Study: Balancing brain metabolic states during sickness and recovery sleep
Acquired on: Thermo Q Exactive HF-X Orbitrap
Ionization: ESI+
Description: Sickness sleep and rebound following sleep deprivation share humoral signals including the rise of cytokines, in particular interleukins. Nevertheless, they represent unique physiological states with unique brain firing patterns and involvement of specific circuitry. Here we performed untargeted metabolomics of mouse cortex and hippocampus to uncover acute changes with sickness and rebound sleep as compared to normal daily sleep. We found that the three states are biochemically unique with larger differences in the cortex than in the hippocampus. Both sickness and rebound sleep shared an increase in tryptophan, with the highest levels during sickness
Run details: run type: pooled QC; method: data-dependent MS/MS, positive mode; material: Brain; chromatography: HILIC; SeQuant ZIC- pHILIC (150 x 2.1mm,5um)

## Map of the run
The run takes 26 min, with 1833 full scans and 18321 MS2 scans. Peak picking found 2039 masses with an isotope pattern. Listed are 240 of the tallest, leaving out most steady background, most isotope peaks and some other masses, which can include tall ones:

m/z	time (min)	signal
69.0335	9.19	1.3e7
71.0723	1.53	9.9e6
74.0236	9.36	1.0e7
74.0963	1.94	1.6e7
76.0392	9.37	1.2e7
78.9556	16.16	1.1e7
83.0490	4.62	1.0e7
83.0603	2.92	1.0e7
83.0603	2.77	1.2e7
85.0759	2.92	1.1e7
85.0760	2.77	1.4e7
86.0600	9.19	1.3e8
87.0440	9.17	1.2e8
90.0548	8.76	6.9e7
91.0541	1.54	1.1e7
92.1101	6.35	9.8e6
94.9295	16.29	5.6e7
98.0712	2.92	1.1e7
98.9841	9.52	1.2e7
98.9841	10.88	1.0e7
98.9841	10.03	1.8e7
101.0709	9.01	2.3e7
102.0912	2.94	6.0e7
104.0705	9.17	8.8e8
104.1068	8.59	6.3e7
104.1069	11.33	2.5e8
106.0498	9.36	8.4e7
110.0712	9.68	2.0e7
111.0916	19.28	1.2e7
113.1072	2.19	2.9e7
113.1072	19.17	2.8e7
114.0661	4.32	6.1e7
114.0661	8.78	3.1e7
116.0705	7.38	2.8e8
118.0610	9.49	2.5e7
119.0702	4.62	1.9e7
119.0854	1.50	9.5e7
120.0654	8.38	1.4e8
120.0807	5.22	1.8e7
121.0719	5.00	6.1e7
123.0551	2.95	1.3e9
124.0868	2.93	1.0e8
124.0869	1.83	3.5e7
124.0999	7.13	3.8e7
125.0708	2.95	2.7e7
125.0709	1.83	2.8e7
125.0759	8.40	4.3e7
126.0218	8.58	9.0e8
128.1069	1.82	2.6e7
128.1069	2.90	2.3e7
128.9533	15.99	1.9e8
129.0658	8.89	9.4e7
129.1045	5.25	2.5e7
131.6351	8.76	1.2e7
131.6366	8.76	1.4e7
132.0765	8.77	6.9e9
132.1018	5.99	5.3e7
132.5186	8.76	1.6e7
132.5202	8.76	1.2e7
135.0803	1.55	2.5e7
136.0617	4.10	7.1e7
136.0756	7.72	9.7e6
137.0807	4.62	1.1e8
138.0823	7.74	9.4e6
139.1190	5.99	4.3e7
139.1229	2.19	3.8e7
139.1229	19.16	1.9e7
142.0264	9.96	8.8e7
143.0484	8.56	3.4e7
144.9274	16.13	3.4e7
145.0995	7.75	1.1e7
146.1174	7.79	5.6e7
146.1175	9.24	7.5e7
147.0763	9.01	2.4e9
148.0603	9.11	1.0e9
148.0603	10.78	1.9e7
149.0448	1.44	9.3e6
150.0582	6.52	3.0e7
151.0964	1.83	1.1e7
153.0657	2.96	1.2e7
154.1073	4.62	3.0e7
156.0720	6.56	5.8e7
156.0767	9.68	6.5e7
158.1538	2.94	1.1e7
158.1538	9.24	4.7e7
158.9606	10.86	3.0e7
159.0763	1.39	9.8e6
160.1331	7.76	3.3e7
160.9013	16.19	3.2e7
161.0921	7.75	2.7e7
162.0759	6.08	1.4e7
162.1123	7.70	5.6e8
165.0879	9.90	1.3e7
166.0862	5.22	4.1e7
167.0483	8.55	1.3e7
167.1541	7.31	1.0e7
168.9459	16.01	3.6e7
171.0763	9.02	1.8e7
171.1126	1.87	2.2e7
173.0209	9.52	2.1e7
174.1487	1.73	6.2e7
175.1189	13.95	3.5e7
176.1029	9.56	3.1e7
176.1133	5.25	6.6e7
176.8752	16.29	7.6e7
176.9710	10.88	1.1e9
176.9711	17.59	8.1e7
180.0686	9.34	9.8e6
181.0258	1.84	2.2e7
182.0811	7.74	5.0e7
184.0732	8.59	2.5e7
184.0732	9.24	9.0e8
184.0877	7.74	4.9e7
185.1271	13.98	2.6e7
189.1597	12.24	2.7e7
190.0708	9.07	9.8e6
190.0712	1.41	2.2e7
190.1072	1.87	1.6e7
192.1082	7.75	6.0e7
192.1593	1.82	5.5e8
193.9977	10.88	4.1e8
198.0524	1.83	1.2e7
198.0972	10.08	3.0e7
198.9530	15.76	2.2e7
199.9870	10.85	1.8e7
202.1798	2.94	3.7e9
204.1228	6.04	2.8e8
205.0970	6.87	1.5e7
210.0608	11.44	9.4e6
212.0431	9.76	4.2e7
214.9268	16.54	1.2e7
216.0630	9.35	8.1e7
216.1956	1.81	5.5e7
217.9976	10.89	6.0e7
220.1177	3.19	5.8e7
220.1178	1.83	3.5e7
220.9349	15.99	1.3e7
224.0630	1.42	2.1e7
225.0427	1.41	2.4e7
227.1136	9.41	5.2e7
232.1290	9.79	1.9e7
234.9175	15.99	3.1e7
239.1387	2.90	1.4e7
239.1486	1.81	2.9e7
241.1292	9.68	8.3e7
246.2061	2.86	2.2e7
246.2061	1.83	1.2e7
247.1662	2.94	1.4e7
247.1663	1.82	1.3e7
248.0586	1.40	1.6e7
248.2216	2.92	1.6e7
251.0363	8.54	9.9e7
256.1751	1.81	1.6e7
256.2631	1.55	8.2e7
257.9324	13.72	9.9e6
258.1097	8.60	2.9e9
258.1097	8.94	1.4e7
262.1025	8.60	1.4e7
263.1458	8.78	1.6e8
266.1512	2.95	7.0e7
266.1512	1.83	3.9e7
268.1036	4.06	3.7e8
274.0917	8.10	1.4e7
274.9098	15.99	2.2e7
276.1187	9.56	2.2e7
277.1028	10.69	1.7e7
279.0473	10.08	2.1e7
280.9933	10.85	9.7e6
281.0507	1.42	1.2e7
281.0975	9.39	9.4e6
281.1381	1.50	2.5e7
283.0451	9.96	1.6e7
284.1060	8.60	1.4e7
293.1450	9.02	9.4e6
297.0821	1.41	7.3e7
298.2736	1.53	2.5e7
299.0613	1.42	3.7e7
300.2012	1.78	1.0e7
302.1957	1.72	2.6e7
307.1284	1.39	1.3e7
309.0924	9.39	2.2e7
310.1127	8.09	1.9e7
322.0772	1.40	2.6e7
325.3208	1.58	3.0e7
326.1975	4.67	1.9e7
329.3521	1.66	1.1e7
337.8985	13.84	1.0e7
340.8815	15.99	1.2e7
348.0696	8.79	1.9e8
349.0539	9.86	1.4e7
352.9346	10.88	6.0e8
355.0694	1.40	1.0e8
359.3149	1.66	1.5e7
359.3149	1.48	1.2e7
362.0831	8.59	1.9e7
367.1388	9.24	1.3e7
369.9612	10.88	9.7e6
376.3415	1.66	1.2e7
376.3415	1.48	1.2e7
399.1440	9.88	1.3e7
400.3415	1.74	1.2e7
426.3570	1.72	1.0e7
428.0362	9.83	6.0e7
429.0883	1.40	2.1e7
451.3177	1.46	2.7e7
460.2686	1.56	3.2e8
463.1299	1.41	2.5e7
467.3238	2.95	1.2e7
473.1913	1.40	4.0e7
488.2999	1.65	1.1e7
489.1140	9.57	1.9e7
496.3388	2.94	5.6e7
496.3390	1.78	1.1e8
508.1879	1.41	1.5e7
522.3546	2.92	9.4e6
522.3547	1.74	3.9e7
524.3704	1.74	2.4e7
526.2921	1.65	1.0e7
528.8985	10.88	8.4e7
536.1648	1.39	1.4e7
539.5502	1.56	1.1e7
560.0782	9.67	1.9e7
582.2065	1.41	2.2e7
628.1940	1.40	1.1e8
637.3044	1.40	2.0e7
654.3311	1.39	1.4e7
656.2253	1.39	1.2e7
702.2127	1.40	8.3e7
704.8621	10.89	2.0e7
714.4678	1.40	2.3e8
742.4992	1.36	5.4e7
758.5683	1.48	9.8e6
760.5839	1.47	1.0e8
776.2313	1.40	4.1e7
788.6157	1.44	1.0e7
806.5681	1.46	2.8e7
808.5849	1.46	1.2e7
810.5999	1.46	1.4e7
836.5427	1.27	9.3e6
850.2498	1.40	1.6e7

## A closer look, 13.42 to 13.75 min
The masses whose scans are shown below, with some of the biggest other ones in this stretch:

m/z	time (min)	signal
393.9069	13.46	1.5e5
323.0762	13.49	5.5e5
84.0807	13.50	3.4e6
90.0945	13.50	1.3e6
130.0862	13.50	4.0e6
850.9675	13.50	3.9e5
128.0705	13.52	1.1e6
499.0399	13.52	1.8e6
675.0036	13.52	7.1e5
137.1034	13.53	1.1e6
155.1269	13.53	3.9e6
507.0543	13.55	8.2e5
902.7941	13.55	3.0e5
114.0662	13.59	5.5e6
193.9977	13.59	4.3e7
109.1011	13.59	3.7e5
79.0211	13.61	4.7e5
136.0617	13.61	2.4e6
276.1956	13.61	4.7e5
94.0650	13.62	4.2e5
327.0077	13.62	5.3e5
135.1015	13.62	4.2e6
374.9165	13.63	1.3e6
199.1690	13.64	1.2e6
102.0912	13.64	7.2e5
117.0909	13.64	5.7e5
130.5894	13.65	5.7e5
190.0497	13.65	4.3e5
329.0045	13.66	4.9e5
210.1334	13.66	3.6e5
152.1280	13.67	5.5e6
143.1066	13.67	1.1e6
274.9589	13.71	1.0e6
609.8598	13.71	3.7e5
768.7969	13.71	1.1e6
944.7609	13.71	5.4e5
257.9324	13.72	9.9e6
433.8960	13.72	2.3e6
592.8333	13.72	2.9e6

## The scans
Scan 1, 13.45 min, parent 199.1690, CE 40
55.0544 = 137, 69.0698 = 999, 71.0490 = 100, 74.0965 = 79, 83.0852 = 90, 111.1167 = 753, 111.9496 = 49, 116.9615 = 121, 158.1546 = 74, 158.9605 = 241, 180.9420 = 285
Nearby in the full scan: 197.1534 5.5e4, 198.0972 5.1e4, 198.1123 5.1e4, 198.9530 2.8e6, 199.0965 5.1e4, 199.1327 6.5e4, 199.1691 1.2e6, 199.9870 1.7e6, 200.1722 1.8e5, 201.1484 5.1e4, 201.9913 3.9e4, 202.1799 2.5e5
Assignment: Ion formula C12H23O2+; adduct and structure open. May be an in-source fragment.

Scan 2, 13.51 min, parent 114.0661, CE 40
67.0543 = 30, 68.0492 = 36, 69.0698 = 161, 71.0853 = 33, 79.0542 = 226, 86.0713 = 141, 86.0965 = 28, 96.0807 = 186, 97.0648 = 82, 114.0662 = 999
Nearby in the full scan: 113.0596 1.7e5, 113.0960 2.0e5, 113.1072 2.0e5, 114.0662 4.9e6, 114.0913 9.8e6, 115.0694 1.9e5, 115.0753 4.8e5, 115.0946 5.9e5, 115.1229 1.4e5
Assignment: Neutral losses: CO to 86.0713. Ion formula C4H8N3O+; adduct and structure open. Another ion of the same compound would help confirm this. The spectrum may be mixed.

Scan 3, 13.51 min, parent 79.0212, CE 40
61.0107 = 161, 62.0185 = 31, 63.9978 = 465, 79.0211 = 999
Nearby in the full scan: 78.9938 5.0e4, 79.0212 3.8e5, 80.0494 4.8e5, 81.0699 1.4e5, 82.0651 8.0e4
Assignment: Neutral losses: H2O to 61.0107. Likely Dimethyl sulfoxide, C[S+](C)[O-] or a close isomer (C2H6OS, [M+H]+).
Chance of each structure for C2H6OS [M+H]+: Dimethyl sulfoxide, C[S+](C)[O-], p=45%; other, p=55%

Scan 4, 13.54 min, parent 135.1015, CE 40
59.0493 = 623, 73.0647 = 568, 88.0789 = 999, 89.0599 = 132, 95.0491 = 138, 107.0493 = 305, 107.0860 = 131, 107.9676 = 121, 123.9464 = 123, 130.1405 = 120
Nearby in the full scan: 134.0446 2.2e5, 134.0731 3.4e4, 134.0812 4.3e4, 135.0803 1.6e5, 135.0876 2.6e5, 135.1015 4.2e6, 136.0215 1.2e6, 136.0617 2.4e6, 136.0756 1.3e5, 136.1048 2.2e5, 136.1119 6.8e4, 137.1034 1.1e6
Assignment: Neutral losses: C2H6O to 89.0599. C6H15O3+; most likely C6H14O3 as [M+H]+. No structure assigned.

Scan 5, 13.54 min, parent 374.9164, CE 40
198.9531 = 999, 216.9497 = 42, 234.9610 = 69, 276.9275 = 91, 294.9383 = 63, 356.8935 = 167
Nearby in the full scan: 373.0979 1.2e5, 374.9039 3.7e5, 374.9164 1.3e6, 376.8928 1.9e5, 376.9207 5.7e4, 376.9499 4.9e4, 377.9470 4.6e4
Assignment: Likely inorganic or metal-containing ion.

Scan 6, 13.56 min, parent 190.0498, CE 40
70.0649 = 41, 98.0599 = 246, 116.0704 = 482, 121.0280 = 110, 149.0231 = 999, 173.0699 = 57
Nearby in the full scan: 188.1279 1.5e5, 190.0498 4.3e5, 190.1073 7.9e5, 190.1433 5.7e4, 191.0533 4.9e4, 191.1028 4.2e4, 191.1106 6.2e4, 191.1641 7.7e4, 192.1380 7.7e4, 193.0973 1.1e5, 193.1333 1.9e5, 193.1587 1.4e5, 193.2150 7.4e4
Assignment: Best ion formula, uncertain: C10H8NO3+. The spectrum may be mixed.

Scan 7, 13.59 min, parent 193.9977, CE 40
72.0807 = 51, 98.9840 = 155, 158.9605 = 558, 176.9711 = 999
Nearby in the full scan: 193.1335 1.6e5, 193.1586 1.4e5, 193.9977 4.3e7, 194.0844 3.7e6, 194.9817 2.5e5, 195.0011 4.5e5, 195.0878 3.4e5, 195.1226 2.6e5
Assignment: Neutral losses: NH3 to 176.9711, H2O + NH3 to 158.9605. [M+NH4]+ of CH6O6P2, probably Medronic acid, O=P(O)(O)CP(=O)(O)O.
Chance of each structure for CH6O6P2 [M+NH4]+: Medronic acid, O=P(O)(O)CP(=O)(O)O, p=80%; other, p=20%

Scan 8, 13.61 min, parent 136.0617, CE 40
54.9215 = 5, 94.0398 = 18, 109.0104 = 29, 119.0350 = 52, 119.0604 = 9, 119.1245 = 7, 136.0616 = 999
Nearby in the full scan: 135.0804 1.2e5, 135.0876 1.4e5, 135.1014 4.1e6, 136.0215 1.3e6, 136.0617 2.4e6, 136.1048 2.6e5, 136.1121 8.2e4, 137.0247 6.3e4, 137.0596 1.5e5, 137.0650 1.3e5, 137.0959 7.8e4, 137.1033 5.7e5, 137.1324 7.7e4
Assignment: Ion formula C5H6N5+; adduct and structure open.

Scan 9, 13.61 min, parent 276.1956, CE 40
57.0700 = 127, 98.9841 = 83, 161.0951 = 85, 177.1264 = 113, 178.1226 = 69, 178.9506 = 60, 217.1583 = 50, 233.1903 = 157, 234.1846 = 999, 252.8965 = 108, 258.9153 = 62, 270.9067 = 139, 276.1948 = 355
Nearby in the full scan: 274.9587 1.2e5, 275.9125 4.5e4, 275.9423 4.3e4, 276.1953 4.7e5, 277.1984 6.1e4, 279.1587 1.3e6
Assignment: Ion formula C17H26NO2+; adduct and structure open.

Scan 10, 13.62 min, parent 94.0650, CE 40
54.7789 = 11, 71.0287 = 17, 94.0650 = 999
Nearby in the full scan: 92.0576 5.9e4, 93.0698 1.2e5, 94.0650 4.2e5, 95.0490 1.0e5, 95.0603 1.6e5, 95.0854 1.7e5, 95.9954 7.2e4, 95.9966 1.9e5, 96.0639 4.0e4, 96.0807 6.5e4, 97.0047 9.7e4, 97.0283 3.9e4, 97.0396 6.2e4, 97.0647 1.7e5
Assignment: Best ion formula, uncertain: C6H8N+. May be an in-source fragment.

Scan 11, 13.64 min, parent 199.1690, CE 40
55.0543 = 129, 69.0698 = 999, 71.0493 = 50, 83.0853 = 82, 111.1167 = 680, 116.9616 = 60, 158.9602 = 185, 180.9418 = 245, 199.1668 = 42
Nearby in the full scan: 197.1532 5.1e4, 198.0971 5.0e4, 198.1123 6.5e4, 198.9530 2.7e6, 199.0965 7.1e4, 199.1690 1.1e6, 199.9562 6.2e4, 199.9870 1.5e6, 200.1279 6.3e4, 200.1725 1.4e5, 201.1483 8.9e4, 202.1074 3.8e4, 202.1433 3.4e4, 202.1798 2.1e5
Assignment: Ion formula C12H23O2+; adduct and structure open. May be an in-source fragment.

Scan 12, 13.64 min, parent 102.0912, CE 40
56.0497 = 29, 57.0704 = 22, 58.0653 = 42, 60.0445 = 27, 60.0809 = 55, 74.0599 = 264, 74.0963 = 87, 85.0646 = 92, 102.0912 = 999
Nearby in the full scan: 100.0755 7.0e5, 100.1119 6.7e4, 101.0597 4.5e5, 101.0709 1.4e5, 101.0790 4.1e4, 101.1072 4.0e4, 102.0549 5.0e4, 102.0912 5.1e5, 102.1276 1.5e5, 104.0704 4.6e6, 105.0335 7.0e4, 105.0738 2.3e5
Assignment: Ion formula C5H12NO+; adduct and structure open.

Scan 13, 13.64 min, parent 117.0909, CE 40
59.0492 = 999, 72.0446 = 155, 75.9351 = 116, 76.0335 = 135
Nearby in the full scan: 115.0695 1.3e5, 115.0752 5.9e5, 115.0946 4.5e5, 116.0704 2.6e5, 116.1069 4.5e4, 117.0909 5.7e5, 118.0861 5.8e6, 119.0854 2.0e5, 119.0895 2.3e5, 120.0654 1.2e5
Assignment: Ion formula C6H13O2+; adduct and structure open.

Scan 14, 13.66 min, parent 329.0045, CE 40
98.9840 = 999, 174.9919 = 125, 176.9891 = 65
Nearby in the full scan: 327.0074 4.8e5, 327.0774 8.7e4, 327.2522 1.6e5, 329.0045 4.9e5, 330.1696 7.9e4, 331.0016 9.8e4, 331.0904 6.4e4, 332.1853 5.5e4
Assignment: Best ion formula, uncertain: C9H19Cl3O4P+. What was isolated is the M+2 isotope of that ion.

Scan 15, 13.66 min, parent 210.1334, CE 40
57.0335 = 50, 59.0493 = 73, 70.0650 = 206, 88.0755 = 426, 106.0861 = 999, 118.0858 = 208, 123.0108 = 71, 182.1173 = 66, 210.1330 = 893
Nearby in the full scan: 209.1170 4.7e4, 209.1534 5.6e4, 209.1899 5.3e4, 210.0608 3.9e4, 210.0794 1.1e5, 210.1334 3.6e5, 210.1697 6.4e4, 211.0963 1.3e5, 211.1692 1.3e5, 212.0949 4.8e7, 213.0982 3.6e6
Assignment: Ion formula C8H20NO5+; adduct and structure open.

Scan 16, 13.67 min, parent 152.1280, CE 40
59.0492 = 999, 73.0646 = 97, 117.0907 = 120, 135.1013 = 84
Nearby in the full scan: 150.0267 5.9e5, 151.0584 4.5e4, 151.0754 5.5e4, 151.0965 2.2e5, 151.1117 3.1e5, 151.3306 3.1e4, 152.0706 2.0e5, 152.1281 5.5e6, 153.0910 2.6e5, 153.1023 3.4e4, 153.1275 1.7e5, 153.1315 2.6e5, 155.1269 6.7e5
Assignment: C6H18NO3+; most likely C6H14O3 as [M+NH4]+. No structure assigned.

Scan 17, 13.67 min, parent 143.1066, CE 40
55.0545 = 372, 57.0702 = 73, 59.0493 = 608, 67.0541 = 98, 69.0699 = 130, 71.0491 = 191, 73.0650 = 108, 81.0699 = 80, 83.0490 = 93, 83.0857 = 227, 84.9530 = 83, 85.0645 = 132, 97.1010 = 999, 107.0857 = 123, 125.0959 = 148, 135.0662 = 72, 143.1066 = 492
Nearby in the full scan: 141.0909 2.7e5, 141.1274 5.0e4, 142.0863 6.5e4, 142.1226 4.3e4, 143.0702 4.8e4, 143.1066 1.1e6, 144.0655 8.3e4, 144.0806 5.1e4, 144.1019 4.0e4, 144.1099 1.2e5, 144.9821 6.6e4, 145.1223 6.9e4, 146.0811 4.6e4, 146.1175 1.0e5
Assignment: Ion formula C8H15O2+; adduct and structure open.

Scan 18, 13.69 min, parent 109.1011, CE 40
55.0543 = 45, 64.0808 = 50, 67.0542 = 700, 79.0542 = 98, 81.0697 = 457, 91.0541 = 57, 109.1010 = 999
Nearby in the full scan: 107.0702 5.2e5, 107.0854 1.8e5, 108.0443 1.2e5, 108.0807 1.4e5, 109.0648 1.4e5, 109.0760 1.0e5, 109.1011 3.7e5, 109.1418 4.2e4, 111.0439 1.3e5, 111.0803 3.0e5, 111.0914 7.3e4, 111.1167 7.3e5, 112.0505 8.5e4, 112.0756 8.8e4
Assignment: Ion formula C8H13+; adduct and structure open.

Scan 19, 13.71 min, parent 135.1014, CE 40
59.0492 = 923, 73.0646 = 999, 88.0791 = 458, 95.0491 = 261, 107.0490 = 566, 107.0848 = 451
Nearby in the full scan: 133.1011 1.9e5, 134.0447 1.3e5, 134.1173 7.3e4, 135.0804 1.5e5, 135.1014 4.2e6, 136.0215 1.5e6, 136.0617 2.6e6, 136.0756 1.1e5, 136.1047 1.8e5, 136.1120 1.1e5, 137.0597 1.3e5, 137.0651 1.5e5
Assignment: C6H15O3+; most likely C6H14O3 as [M+H]+. No structure assigned.

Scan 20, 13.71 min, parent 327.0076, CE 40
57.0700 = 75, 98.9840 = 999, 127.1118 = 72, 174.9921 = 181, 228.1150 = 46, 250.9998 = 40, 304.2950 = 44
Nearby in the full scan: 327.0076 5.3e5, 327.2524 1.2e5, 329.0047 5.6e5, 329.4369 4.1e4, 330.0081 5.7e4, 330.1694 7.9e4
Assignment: Best ion formula, uncertain: C9H19Cl3O4P+.

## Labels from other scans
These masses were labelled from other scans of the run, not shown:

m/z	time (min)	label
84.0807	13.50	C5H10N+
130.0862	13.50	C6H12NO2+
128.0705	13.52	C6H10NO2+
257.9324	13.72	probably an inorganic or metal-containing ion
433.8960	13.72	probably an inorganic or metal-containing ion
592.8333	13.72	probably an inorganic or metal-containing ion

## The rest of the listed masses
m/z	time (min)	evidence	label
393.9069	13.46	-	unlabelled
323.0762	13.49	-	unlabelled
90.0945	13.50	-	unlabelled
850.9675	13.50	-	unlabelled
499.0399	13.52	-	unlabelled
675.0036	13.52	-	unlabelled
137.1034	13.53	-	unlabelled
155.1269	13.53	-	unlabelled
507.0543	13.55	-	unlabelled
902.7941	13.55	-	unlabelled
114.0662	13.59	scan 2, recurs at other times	probably C4H8N3O+ (the spectrum may be mixed) (perhaps background, or a peak's tail)
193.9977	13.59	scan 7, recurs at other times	likely Medronic acid, CH6O6P2 [M+NH4]+ (perhaps background, or a peak's tail)
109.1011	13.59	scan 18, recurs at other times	C8H13+ (perhaps background, or a peak's tail)
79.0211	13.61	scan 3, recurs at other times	likely Dimethyl sulfoxide or an isomer, C2H6OS [M+H]+, usually a lab contaminant (perhaps background, or a peak's tail)
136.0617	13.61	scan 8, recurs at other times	C5H6N5+ (perhaps background, or a peak's tail)
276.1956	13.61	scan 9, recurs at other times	C17H26NO2+ (perhaps background, or a peak's tail)
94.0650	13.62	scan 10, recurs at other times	tentatively C6H8N+ (perhaps background, or a peak's tail)
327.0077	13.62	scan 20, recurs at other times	tentatively C9H19Cl3O4P+ (perhaps background, or a peak's tail)
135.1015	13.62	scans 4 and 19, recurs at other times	probably C6H14O3 [M+H]+ (perhaps background, or a peak's tail)
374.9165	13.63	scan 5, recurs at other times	probably an inorganic or metal-containing ion (perhaps background, or a peak's tail)
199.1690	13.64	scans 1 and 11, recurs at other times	C12H23O2+ (perhaps background, or a peak's tail)
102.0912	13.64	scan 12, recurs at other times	C5H12NO+ (perhaps background, or a peak's tail)
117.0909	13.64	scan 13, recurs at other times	C6H13O2+ (perhaps background, or a peak's tail)
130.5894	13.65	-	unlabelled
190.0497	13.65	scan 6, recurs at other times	tentatively C10H8NO3+ (the spectrum may be mixed) (perhaps background, or a peak's tail)
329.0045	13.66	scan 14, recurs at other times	perhaps an isotope peak of C9H19Cl3O4P+ (perhaps background, or a peak's tail)
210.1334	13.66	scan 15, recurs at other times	C8H20NO5+ (perhaps background, or a peak's tail)
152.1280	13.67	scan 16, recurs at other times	probably C6H14O3 [M+NH4]+ (perhaps background, or a peak's tail)
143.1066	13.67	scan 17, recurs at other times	C8H15O2+ (perhaps background, or a peak's tail)
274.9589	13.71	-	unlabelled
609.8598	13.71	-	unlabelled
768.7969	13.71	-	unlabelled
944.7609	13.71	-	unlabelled